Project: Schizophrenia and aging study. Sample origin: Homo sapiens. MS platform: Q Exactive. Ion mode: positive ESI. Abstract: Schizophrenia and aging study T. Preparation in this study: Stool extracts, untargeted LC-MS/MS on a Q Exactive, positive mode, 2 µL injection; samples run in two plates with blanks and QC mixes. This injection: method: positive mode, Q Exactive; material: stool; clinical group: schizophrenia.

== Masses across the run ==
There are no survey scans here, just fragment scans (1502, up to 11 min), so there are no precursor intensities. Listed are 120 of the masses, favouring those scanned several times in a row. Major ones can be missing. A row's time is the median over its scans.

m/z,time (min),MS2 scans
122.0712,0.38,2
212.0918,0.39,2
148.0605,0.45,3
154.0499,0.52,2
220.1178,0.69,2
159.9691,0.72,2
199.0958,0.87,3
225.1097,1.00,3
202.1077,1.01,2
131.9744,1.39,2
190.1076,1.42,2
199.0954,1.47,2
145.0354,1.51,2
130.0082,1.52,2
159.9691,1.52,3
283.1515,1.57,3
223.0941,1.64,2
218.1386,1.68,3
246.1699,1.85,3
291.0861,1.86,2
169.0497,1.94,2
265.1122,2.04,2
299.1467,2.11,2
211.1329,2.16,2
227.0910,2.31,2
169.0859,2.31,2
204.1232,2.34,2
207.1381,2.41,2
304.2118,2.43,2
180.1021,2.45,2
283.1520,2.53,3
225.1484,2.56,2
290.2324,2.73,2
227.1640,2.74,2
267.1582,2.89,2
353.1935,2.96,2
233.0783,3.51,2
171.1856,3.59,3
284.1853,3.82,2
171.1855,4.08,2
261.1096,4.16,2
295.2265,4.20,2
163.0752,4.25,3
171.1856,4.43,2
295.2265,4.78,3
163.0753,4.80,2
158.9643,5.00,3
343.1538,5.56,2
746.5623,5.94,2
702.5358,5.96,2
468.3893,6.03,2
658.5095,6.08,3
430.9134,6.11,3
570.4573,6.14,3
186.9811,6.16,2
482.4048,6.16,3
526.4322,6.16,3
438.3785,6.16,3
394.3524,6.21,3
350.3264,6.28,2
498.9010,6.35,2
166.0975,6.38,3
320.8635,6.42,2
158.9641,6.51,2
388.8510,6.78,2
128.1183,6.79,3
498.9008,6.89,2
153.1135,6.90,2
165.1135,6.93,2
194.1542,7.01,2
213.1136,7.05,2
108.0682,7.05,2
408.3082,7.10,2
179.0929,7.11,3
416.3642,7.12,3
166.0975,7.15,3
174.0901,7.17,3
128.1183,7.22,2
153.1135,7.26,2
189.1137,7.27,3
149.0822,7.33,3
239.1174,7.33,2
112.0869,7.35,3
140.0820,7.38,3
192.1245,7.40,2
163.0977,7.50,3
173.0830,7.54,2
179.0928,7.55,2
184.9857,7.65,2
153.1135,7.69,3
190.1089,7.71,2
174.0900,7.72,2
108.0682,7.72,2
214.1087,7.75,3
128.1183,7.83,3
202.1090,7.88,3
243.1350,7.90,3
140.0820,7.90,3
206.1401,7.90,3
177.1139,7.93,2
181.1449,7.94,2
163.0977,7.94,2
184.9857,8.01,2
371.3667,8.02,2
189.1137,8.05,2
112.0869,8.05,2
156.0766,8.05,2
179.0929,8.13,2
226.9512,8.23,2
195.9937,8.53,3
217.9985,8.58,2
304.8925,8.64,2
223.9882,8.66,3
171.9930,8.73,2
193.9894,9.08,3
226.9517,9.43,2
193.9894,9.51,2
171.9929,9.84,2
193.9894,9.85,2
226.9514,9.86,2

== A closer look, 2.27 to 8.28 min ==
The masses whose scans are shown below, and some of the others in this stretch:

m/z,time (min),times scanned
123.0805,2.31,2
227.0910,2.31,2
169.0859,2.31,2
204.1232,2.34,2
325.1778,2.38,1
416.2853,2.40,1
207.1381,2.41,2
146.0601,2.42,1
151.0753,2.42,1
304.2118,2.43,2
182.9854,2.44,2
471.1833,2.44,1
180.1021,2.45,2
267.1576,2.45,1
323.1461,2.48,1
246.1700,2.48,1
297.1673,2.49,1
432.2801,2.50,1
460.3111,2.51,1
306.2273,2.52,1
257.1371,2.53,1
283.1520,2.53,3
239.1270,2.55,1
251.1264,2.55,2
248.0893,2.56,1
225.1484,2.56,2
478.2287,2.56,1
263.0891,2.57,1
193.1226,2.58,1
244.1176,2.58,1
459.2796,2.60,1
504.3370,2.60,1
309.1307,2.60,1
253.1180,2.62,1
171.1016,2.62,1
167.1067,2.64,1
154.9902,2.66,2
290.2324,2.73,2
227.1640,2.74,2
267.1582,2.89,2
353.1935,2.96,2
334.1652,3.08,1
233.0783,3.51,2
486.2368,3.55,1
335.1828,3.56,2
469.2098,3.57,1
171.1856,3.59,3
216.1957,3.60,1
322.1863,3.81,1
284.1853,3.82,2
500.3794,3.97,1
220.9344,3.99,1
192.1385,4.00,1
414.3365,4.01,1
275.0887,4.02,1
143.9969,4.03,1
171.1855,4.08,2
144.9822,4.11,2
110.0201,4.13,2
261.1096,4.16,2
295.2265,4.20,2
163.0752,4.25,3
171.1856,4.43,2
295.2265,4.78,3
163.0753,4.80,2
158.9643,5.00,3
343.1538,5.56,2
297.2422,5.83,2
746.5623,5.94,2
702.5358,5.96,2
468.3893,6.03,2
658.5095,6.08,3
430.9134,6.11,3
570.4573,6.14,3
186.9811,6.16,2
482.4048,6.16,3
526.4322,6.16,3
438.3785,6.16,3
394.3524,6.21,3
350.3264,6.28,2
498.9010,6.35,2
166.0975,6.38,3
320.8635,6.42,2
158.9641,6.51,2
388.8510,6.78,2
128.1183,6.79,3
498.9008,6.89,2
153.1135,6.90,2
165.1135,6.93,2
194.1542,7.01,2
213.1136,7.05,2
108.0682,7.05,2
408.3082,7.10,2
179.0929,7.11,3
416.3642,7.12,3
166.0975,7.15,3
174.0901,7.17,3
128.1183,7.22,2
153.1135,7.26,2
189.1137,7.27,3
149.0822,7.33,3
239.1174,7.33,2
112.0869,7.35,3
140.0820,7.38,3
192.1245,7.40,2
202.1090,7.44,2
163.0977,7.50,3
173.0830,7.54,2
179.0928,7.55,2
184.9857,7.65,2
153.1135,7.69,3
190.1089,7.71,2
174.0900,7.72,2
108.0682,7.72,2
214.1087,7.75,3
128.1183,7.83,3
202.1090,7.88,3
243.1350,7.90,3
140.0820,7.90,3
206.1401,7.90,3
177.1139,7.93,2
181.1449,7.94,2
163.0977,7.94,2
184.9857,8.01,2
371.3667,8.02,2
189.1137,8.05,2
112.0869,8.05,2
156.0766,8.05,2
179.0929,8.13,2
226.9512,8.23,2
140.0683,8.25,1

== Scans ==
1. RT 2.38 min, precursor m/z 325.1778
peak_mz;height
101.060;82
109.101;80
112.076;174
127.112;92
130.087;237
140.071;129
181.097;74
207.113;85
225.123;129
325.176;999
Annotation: Low-mass fragments fit 140.071 C7H10NO2+, 130.087 C6H12NO2+, 127.112 C8H15O+, 112.076 C6H10NO+, 109.101 C8H13+, 101.060 C5H9O2+. No confident formula. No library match.

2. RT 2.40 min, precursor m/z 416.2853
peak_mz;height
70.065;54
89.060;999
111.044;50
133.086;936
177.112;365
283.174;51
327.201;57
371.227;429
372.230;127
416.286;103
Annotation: Ion C18H42NO9+, likely [M+NH4]+ of C18H38O9; structure open. Likely class: Organooxygen compounds.
Chance of each structure for C18H38O9 [M+NH4]+:
  0.41 3,6,9,12,15,18,21,24-octaoxahexacosan-1-ol, CCOCCOCCOCCOCCOCCOCCOCCOCCO
  0.59 not listed
Fragment ions:
  416.286: C18H42NO9+ (precursor)
  371.227: C16H35O9+ (loss of C2H7N)
  327.201: C14H31O8+ (loss of C4H11NO)
  177.112: C8H17O4+
  133.086: C6H13O3+
  111.044: C6H7O2+
  89.060: C4H9O2+

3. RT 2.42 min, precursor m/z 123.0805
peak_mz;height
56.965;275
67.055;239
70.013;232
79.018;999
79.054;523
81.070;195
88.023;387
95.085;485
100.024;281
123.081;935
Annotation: Ion C8H11O+, likely [M+H]+ of C8H10O; structure open.
Fragment ions:
  123.081: C8H11O+ (precursor)
  95.085: C7H11+ (loss of CO)
  81.070: C6H9+ (loss of C2H2O)
  79.054: C6H7+ (loss of C2H4O)
  79.018: C5H3O+ (loss of C3H8)
  67.055: C5H7+ (loss of C3H4O)

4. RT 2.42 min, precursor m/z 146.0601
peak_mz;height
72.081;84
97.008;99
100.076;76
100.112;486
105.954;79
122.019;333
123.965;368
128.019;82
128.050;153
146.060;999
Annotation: The ion is C9H8NO+. A better scan would help confirm this. Some main peaks are unassigned, so the spectrum may be mixed.

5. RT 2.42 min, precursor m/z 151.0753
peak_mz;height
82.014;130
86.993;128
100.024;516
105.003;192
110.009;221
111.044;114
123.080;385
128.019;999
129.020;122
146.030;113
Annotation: The ion is C9H11O2+. Some main peaks are unassigned, so the spectrum may be mixed.

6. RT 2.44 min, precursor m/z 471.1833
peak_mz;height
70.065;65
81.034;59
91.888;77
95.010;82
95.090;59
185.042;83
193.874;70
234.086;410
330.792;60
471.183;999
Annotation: Low-mass fragments fit 81.034 C5H5O+, 70.065 C4H8N+. Possible markers: 70.065 (proline immonium). No confident formula. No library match.

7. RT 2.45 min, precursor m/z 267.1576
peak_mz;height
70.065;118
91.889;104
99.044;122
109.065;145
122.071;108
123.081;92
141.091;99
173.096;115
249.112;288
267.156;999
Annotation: Low-mass fragments fit 141.091 C8H13O2+, 123.081 C8H11O+, 122.071 C6H8N3+, 109.065 C7H9O+, 99.044 C5H7O2+, 70.065 C4H8N+. Possible markers: 70.065 (proline immonium). No confident formula. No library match.

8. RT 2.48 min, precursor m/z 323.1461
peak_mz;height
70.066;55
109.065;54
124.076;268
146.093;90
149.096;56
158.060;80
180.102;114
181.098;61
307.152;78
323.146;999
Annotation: Low-mass fragments fit 149.096 C10H13O+, 146.093 C5H12N3O2+, 124.076 C7H10NO+, 109.065 C7H9O+, 70.066 C4H8N+. Possible markers: 70.066 (proline immonium). Tentative formulas, best first: C13H19N6O4+, score 0.24. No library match.

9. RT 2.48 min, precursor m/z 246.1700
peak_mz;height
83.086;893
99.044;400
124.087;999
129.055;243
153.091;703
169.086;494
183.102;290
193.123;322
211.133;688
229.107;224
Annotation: Ion C12H24NO4+, likely [M+NH4]+ of C12H20O4; structure open.
Chance of each structure for C12H20O4 [M+NH4]+:
  0.06 CC(=O)CCC(=O)CCCCCCC(=O)O (in silico)
  0.04 3-(5,6-dihydroxyheptyl)-4-methyl-2H-furan-5-one, CC1=C(CCCCC(O)C(C)O)COC1=O
  0.90 not listed
Fragment ions:
  211.133: C12H19O3+ (loss of H2O + NH3)
  193.123: C12H17O2+ (loss of 2 H2O + NH3)
  183.102: C10H15O3+
  169.086: C9H13O3+
  153.091: C9H13O2+
  129.055: C6H9O3+ (loss of C6H15NO)
  99.044: C5H7O2+ (loss of C7H17NO2)
  83.086: C6H11+ (loss of C6H13NO4)

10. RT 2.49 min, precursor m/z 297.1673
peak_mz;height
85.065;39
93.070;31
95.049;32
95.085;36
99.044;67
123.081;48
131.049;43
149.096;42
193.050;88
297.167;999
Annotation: Low-mass fragments fit 99.044 C5H7O2+, 95.085 C7H11+, 95.049 C6H7O+, 93.070 C7H9+, 85.065 C5H9O+. No confident formula. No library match.

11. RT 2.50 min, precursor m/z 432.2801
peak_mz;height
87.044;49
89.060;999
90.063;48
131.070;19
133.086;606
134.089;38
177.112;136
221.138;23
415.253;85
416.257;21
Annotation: Likely Nonaethylene glycol, OCCOCCOCCOCCOCCOCCOCCOCCOCCO (C18H38O10, [M+NH4]+). Likely class: Organooxygen compounds.
Chance of each structure for C18H38O10 [M+NH4]+:
  0.88 Nonaethylene glycol, OCCOCCOCCOCCOCCOCCOCCOCCOCCO
  0.12 not listed
Fragment ions:
  415.253: C18H39O10+ (loss of NH3)
  177.112: C8H17O4+ from *CCOCCOCCOCCO
  133.086: C6H13O3+ from *CCOCCOCCO
  89.060: C4H9O2+ from *CCOCCO
  87.044: C4H7O2+

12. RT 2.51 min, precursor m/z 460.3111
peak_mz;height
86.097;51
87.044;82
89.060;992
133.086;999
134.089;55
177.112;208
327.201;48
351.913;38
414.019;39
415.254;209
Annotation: [M+NH4]+ of C20H42O10; best candidate, uncertain: PEG-10EO, CCOCCOCCOCCOCCOCCOCCOCCOCCOCCO. Likely class: Organooxygen compounds.
Chance of each structure for C20H42O10 [M+NH4]+:
  0.54 PEG-10EO, CCOCCOCCOCCOCCOCCOCCOCCOCCOCCO
  0.46 not listed
Fragment ions:
  415.254: C18H39O10+ (loss of C2H7N)
  327.201: C14H31O8+ (loss of C6H15NO2)
  177.112: C8H17O4+
  133.086: C6H13O3+
  89.060: C4H9O2+
  87.044: C4H7O2+

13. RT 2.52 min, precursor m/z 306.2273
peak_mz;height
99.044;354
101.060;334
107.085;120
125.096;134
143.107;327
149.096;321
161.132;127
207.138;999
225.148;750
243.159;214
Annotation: Ion C15H32NO5+, likely [M+NH4]+ of C15H28O5; structure open. A better scan would help confirm this.
Fragment ions:
  243.159: C13H23O4+
  225.148: C13H21O3+
  207.138: C13H19O2+
  161.132: C12H17+
  149.096: C10H13O+
  143.107: C8H15O2+ (loss of C7H17NO3)
  125.096: C8H13O+
  107.085: C8H11+
  101.060: C5H9O2+
  99.044: C5H7O2+

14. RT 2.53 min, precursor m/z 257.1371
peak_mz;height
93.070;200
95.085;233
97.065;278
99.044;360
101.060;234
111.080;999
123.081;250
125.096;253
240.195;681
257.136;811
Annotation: Neutral losses: C5H8O4 to 125.096, C6H10O4 to 111.080, C6H10O5 to 95.085. Low-mass fragments fit 125.096 C8H13O+, 123.081 C8H11O+, 111.080 C7H11O+, 101.060 C5H9O2+, 99.044 C5H7O2+, 97.065 C6H9O+, 95.085 C7H11+, 93.070 C7H9+. No confident formula. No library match.

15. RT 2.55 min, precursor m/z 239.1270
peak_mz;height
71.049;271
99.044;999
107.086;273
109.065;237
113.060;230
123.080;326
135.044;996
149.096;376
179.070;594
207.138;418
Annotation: Ion C13H19O4+, likely [M+H]+ of C13H18O4; structure open.
Fragment ions:
  179.070: C10H11O3+ (loss of C3H8O)
  149.096: C10H13O+ (loss of C3H6O3)
  135.044: C8H7O2+ (loss of C5H12O2)
  123.080: C8H11O+ (loss of C5H8O3)
  113.060: C6H9O2+ (loss of C7H10O2)
  109.065: C7H9O+ (loss of C6H10O3)
  107.086: C8H11+ (loss of C5H8O4)
  99.044: C5H7O2+ (loss of C8H12O2)
  71.049: C4H7O+ (loss of C9H12O3)

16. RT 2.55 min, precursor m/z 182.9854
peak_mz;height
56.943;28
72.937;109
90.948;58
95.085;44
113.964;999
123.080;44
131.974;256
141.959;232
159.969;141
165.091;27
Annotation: Reads as inorganic or metal-containing ion.

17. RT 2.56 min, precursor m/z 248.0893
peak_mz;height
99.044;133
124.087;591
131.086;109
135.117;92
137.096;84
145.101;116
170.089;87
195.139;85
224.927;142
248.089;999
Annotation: Ion formula probably C11H15NNaO4+. This ion alone may not settle the call.

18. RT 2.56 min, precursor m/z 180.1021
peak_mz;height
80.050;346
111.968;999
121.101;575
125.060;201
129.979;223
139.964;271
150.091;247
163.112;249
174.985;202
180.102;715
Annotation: The ion is C10H14NO2+. Possibly formed in the source.
Fragment ions:
  180.102: C10H14NO2+ (precursor)
  150.091: C9H12NO+ (loss of CH2O)
  125.060: C7H9O2+ (loss of C3H5N)
  121.101: C9H13+ (loss of CHNO2)
  80.050: C5H6N+ (loss of C5H8O2)

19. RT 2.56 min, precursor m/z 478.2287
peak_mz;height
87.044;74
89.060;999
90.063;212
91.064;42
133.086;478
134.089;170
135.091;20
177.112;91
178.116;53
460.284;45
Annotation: [M+NH4]+ of C21H32O11; a weak lead is CC(CCc1ccc(O)cc1)OC1OC(COC2OCC(O)(CO)C2O)C(O)C(O)C1O or something close to it.
Chance of each structure for C21H32O11 [M+NH4]+:
  0.21 CC(CCc1ccc(O)cc1)OC1OC(COC2OCC(O)(CO)C2O)C(O)C(O)C1O
  0.79 not listed
Fragment ions:
  177.112: C8H17O4+
  133.086: C6H13O3+
  89.060: C4H9O2+
  87.044: C4H7O2+

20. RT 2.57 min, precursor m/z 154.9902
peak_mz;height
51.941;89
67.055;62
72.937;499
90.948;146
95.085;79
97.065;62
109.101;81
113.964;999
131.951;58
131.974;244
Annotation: Reads as inorganic or metal-containing ion.

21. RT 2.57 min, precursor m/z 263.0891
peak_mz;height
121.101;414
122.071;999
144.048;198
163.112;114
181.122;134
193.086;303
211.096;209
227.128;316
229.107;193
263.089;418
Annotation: Ion formula probably C12H16NaO5+. A better scan would help confirm this.

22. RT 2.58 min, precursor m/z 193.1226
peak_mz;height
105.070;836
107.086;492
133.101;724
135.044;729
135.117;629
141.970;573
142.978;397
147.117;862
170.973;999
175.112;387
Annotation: Ion C12H17O2+, likely [M+H]+ of C12H16O2; structure open.
Fragment ions:
  175.112: C12H15O+ (loss of H2O)
  147.117: C11H15+ (loss of CH2O2)
  135.117: C10H15+ (loss of C2H2O2)
  135.044: C8H7O2+ (loss of C4H10)
  133.101: C10H13+ (loss of C2H4O2)
  107.086: C8H11+ (loss of C4H6O2)
  105.070: C8H9+ (loss of C4H8O2)

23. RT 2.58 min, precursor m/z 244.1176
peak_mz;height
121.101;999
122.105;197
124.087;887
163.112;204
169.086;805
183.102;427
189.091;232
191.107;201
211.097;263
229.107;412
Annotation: Ion formula probably C11H18NO5+.

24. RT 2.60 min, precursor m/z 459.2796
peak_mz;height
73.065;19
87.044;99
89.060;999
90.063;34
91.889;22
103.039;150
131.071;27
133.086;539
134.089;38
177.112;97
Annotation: Likely decaethylene glycol, OCCOCCOCCOCCOCCOCCOCCOCCOCCOCCO (C20H42O11, [M+H]+).
Chance of each structure for C20H42O11 [M+H]+:
  0.90 decaethylene glycol, OCCOCCOCCOCCOCCOCCOCCOCCOCCOCCO
  0.10 not listed
Fragment ions:
  177.112: C8H17O4+ from *CCOCCOCCOCCO
  133.086: C6H13O3+ from *CCOCCOCCO
  103.039: C4H7O3+
  89.060: C4H9O2+ from *CCOCCO
  87.044: C4H7O2+

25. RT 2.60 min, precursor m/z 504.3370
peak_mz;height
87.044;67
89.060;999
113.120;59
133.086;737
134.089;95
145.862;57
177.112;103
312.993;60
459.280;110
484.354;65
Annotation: [M+NH4]+ of C22H46O11; best candidate, uncertain: CCOCCOCCOCCOCCOCCOCCOCCOCCOCCOCCO. Likely class: Organooxygen compounds.
Chance of each structure for C22H46O11 [M+NH4]+:
  0.61 CCOCCOCCOCCOCCOCCOCCOCCOCCOCCOCCO
  0.03 OCCOCCOCCOCCOCCCCOCCOCCOCCOCCOCCO
  0.36 not listed
Fragment ions:
  459.280: C20H43O11+ (loss of C2H7N)
  177.112: C8H17O4+
  133.086: C6H13O3+
  89.060: C4H9O2+
  87.044: C4H7O2+

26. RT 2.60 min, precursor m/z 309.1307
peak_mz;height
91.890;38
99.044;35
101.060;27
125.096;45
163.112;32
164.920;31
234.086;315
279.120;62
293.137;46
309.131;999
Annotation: Ion formula probably C14H22NaO6+.
Fragment ions:
  309.131: C14H22NaO6+ (precursor)
  279.120: C13H20NaO5+ (loss of CH2O)
  234.086: C11H15NaO4+•
  163.112: C11H15O+ (loss of C3H7NaO5)
  125.096: C8H13O+ (loss of C6H9NaO5)
  101.060: C5H9O2+
  99.044: C5H7O2+

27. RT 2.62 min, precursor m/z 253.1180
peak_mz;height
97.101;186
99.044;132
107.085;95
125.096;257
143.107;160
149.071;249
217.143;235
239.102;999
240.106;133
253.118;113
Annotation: Ion C12H17N2O4+, likely [M+H]+ of C12H16N2O4; structure open.
Fragment ions:
  253.118: C12H17N2O4+ (precursor)
  239.102: C11H15N2O4+ (loss of CH2)
  149.071: C8H9N2O+ (loss of C4H8O3)
  143.107: C8H15O2+ (loss of C4H2N2O2)
  125.096: C8H13O+ (loss of C4H4N2O3)
  107.085: C8H11+ (loss of C4H6N2O4)
  99.044: C5H7O2+ (loss of C7H10N2O2)
  97.101: C7H13+ (loss of C5H4N2O4)

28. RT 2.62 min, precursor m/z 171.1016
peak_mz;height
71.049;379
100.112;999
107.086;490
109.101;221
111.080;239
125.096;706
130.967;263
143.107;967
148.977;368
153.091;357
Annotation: Ion C9H15O3+, likely [M+H]+ of C9H14O3; structure open.
Fragment ions:
  153.091: C9H13O2+ (loss of H2O)
  143.107: C8H15O2+ (loss of CO)
  125.096: C8H13O+ (loss of CH2O2)
  111.080: C7H11O+ (loss of C2H4O2)
  109.101: C8H13+ (loss of CH2O3)
  107.086: C8H11+ (loss of CH2O2 + H2O)
  71.049: C4H7O+ (loss of C5H8O2)

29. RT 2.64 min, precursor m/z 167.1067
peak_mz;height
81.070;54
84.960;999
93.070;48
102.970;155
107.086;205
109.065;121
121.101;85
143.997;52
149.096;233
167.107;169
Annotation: Ion C10H15O2+, likely [M+H]+ of C10H14O2; structure open. Some main peaks are unassigned, so the spectrum may be mixed.

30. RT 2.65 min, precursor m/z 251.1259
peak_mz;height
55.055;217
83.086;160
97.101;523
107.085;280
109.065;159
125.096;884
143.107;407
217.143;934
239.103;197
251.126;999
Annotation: Ion C12H20NaO4+, likely [M+Na]+ of C12H20O4; structure open.
Fragment ions:
  251.126: C12H20NaO4+ (precursor)
  143.107: C8H15O2+ (loss of C4H5NaO2)
  125.096: C8H13O+ (loss of C4H7NaO3)
  109.065: C7H9O+ (loss of C5H11NaO3)
  107.085: C8H11+ (loss of C4H9NaO4)
  97.101: C7H13+ (loss of C5H7NaO4)
  83.086: C6H11+ (loss of C6H9NaO4)
  55.055: C4H7+ (loss of C8H13NaO4)

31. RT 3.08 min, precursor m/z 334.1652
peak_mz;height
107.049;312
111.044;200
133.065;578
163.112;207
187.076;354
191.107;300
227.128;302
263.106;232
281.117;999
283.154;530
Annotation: Ion formula probably C18H24NO5+.
Fragment ions:
  281.117: C18H17O3+ (loss of 2 H2O + NH3)
  263.106: C18H15O2+
  227.128: C12H19O4+ (loss of C6H5NO)
  191.107: C12H15O2+ (loss of C6H9NO3)
  187.076: C12H11O2+ (loss of C6H13NO3)
  163.112: C11H15O+ (loss of C7H9NO4)
  133.065: C9H9O+
  111.044: C6H7O2+
  107.049: C7H7O+

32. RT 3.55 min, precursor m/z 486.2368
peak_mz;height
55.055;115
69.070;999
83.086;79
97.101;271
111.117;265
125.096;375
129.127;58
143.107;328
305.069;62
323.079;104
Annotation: Ion formula probably C20H40NO10S+. This ion alone may not settle the call.
Fragment ions:
  143.107: C8H15O2+
  129.127: C8H17O+
  125.096: C8H13O+
  111.117: C8H15+
  97.101: C7H13+
  83.086: C6H11+
  69.070: C5H9+
  55.055: C4H7+

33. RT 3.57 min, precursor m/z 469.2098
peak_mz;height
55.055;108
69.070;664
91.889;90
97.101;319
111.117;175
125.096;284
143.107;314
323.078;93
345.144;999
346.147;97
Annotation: Ion formula probably C20H37O10S+. This ion alone may not settle the call.
Fragment ions:
  143.107: C8H15O2+
  125.096: C8H13O+
  111.117: C8H15+
  97.101: C7H13+
  69.070: C5H9+
  55.055: C4H7+

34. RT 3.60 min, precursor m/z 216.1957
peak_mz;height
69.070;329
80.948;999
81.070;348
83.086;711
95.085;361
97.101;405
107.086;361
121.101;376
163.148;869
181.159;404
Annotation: The ion is C12H26NO2+.
Chance of each structure for C12H25NO2 [M+H]+:
  0.14 12-hydroxydodecanamide, NC(=O)CCCCCCCCCCCO
  0.07 3-hydroxydodecanamide, CCCCCCCCCC(O)CC(N)=O
  0.79 not listed
Fragment ions:
  181.159: C12H21O+ (loss of H2O + NH3)
  163.148: C12H19+ (loss of 2 H2O + NH3)
  121.101: C9H13+
  107.086: C8H11+
  97.101: C7H13+ (loss of C5H13NO2)
  95.085: C7H11+
  83.086: C6H11+ (loss of C6H15NO2)
  81.070: C6H9+
  69.070: C5H9+ (loss of C7H17NO2)

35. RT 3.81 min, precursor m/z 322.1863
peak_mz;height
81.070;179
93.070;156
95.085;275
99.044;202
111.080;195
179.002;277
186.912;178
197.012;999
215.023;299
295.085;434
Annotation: Ion formula probably C14H28NO7+. This spectrum alone may not be enough to confirm it. Some main peaks are unassigned, so the spectrum may be mixed.

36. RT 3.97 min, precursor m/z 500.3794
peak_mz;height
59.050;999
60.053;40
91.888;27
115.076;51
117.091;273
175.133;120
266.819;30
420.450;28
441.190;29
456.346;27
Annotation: Likely PPG (8), CC(O)COC(C)COC(C)COC(C)COC(C)COC(C)COC(C)COC(C)CO (C24H50O9, [M+NH4]+). Likely class: Organooxygen compounds.
Chance of each structure for C24H50O9 [M+NH4]+:
  0.71 PPG (8), CC(O)COC(C)COC(C)COC(C)COC(C)COC(C)COC(C)COC(C)CO
  0.06 CC(O)COC(C)COC(C)COC(C)COCC(C)OCC(C)OCC(C)OCC(C)O
  0.23 not listed
Fragment ions:
  175.133: C9H19O3+
  117.091: C6H13O2+
  115.076: C6H11O2+
  59.050: C3H7O+

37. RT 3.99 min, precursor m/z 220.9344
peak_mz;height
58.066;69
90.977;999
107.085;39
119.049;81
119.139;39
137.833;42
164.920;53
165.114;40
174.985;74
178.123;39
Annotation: Reads as inorganic or metal-containing ion. A better scan would help confirm this.

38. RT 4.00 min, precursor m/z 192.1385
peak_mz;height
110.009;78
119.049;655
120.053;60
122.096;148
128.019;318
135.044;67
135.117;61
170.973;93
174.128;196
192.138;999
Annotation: Ion C12H18NO+, likely [M+H]+ of C12H17NO; structure open.
Chance of each structure for C12H17NO [M+H]+:
  0.36 DEET, CCN(CC)C(=O)c1cccc(C)c1
  0.07 N,N-diethyl-4-methylbenzamide, CCN(CC)C(=O)c1ccc(C)cc1
  0.57 not listed
Fragment ions:
  192.138: C12H18NO+ (precursor)
  174.128: C12H16N+ (loss of H2O)
  135.117: C10H15+ (loss of C2H3NO)
  122.096: C8H12N+ (loss of C4H6O)
  119.049: C8H7O+ (loss of C4H11N)

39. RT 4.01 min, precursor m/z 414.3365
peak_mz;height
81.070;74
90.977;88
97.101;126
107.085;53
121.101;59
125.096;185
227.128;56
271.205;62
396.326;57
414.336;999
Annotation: [M+H]+ of C27H43NO2; best candidate, uncertain: Solasodine, CC1CCC2(NC1)OC1CC3C4CC=C5CC(O)CCC5(C)C4CCC3(C)C1C2C. Likely class: Steroids and steroid derivatives.
Chance of each structure for C27H43NO2 [M+H]+:
  0.58 Solasodine, CC1CCC2(NC1)OC1CC3C4CC=C5CC(O)CCC5(C)C4CCC3(C)C1C2C
  0.08 CC1CCC2(OC1)OC1CC3C4CC=C5CC(N)CCC5(C)C4CCC3(C)C1C2C
  0.06 CC1CCC2(NC1)OC1CC3C4CC=C5CC(O)CCC5(C)C4CCC3C1(C)C2C
  0.06 CC1CCC2(NC1)OC1CC3C4CCC5CCC=C(O)C5(C)C4CCC3(C)C1C2C
  0.22 not listed
Fragment ions:
  414.336: C27H44NO2+ (precursor)
  396.326: C27H42NO+ (loss of H2O)
  271.205: C19H27O+ (loss of C8H17NO)
  125.096: C8H13O+
  121.101: C9H13+
  107.085: C8H11+
  97.101: C7H13+
  81.070: C6H9+

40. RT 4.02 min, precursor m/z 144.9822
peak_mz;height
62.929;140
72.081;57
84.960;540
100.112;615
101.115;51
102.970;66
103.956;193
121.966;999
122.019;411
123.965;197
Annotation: Reads as inorganic or metal-containing ion.

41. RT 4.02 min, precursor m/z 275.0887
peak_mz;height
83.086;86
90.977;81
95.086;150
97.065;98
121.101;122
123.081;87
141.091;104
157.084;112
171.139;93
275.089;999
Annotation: Ion formula probably C13H16NaO5+.
Chance of each structure for C13H16O5 [M+Na]+:
  0.32 CCOC(=O)C1CC(=O)C(=C(O)C2CC2)C(=O)C1
  0.03 2-(4-propan-2-yloxyphenyl)butanedioic acid, CC(C)Oc1ccc(C(CC(=O)O)C(=O)O)cc1
  0.65 not listed
Fragment ions:
  275.089: C13H16NaO5+ (precursor)
  141.091: C8H13O2+ (loss of C5H3NaO3)
  123.081: C8H11O+ (loss of C5H5NaO4)
  121.101: C9H13+ (loss of C4H3NaO5)
  97.065: C6H9O+ (loss of C7H7NaO4)
  95.086: C7H11+ (loss of C6H5NaO5)
  83.086: C6H11+ (loss of C7H5NaO5)

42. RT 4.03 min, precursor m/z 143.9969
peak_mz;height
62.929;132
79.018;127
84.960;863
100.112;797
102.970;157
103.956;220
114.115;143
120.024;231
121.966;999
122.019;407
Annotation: Low-mass fragments fit 79.018 C5H3O+. No confident formula. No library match.

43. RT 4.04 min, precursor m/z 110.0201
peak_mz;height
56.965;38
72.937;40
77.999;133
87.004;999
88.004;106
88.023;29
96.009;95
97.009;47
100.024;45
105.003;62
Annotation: Reads as inorganic or metal-containing ion. A better scan would help confirm this.

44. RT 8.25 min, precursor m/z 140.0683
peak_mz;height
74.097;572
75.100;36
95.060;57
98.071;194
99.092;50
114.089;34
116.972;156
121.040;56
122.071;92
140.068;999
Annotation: Low-mass fragments fit 98.071 C4H8N3+, 95.060 C5H7N2+. No confident formula. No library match.

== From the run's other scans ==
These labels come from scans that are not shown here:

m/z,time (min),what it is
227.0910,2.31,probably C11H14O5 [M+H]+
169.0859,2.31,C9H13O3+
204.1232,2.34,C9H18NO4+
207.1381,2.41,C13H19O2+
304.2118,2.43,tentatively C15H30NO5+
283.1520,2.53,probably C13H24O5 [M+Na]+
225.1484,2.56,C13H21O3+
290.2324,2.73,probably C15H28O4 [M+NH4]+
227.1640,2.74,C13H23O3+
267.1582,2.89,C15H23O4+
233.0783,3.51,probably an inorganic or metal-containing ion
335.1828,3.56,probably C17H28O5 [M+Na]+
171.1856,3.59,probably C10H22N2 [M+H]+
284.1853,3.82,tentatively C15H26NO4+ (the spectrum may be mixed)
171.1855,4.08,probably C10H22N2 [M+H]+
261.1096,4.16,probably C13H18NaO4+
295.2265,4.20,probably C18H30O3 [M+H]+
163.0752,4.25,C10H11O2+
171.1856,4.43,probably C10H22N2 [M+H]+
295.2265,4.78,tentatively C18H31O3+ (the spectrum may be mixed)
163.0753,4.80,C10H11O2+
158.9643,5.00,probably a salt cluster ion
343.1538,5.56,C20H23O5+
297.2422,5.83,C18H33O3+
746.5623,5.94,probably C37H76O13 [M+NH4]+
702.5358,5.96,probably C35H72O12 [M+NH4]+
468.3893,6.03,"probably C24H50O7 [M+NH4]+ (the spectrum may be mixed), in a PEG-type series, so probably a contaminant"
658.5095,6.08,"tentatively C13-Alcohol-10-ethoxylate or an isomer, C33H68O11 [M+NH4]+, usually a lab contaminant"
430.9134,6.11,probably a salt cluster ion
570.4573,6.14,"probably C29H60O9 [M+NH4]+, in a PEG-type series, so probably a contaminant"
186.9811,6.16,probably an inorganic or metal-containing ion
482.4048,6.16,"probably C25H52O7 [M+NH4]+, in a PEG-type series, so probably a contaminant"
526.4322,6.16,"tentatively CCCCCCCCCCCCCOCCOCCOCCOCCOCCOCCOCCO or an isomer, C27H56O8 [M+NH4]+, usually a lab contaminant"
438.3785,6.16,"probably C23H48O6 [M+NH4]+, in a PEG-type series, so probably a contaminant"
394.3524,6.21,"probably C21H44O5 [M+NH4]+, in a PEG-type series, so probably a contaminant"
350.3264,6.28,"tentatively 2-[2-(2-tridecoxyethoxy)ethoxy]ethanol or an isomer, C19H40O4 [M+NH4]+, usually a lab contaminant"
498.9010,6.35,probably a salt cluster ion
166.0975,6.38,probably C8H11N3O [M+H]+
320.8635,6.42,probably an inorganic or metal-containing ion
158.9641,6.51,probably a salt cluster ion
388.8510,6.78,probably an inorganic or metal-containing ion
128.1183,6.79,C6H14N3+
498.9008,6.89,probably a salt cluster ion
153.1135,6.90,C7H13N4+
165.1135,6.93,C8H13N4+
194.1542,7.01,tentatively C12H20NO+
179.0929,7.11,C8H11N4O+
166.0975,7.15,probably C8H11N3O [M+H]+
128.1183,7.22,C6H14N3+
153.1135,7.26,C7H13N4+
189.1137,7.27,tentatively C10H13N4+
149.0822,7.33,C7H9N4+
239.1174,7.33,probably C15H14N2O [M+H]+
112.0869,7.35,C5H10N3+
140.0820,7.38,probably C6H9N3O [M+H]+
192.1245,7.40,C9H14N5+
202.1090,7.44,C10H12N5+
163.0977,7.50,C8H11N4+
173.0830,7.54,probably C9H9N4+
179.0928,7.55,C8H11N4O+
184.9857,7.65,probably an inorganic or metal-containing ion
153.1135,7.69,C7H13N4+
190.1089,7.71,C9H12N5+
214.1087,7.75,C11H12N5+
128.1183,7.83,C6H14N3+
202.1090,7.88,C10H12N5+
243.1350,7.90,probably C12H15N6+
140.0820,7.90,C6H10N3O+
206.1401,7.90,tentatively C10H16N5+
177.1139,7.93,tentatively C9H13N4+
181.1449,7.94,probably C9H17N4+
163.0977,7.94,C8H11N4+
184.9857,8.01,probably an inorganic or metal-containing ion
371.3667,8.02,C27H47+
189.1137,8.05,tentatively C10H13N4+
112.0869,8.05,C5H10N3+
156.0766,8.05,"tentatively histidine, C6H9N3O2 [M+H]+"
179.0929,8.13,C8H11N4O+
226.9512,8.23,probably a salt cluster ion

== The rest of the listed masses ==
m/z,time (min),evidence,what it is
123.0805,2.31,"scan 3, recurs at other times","probably C8H10O [M+H]+ (perhaps background, or a peak's tail)"
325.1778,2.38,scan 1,unknown
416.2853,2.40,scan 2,probably C18H38O9 [M+NH4]+
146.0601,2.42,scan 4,probably C9H8NO+ (the spectrum may be mixed)
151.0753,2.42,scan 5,probably C9H11O2+ (the spectrum may be mixed)
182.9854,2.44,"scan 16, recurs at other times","probably an inorganic or metal-containing ion (perhaps background, or a peak's tail)"
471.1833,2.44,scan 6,unknown
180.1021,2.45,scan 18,C10H14NO2+
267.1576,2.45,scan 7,unknown
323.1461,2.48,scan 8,unknown
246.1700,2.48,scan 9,probably C12H20O4 [M+NH4]+
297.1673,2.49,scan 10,unknown
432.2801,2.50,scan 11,"likely Nonaethylene glycol, C18H38O10 [M+NH4]+, usually a lab contaminant"
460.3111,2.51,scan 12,"tentatively PEG-10EO, C20H42O10 [M+NH4]+, usually a lab contaminant"
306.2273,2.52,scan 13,probably C15H28O5 [M+NH4]+
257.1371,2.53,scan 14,unknown
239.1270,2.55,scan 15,probably C13H18O4 [M+H]+
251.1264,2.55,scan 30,probably C12H20O4 [M+Na]+
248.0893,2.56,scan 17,tentatively C11H15NNaO4+
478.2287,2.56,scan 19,"tentatively CC(CCc1ccc(O)cc1)OC1OC(COC2OCC(O)(CO)C2O)C(O)C(O)C1O or an isomer, C21H32O11 [M+NH4]+"
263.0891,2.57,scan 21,tentatively C12H16NaO5+
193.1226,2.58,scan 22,probably C12H16O2 [M+H]+
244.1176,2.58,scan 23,tentatively C11H18NO5+
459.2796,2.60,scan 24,"likely decaethylene glycol, C20H42O11 [M+H]+, usually a lab contaminant"
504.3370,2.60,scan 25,"tentatively CCOCCOCCOCCOCCOCCOCCOCCOCCOCCOCCO, C22H46O11 [M+NH4]+, usually a lab contaminant"
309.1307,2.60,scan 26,tentatively C14H22NaO6+
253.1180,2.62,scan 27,probably C12H16N2O4 [M+H]+
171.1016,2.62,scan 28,probably C9H14O3 [M+H]+
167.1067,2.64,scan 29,probably C10H14O2 [M+H]+ (the spectrum may be mixed)
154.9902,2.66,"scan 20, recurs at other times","probably an inorganic or metal-containing ion (perhaps background, or a peak's tail)"
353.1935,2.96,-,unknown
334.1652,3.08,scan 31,tentatively C18H24NO5+
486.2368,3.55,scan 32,tentatively C20H40NO10S+
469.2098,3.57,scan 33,tentatively C20H37O10S+
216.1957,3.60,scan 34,C12H26NO2+
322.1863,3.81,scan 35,tentatively C14H28NO7+ (the spectrum may be mixed)
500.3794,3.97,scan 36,"likely PPG (8), C24H50O9 [M+NH4]+, usually a lab contaminant"
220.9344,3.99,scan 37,probably an inorganic or metal-containing ion
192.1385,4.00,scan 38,probably C12H17NO [M+H]+
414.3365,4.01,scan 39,"tentatively Solasodine, C27H43NO2 [M+H]+"
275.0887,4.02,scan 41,tentatively C13H16NaO5+
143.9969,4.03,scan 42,unknown
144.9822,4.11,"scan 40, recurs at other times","probably an inorganic or metal-containing ion (perhaps background, or a peak's tail)"
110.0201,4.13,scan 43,probably an inorganic or metal-containing ion
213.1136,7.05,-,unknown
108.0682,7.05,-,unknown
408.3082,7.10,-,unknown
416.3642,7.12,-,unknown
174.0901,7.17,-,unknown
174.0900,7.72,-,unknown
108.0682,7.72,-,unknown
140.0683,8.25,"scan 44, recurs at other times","unknown (perhaps background, or a peak's tail)"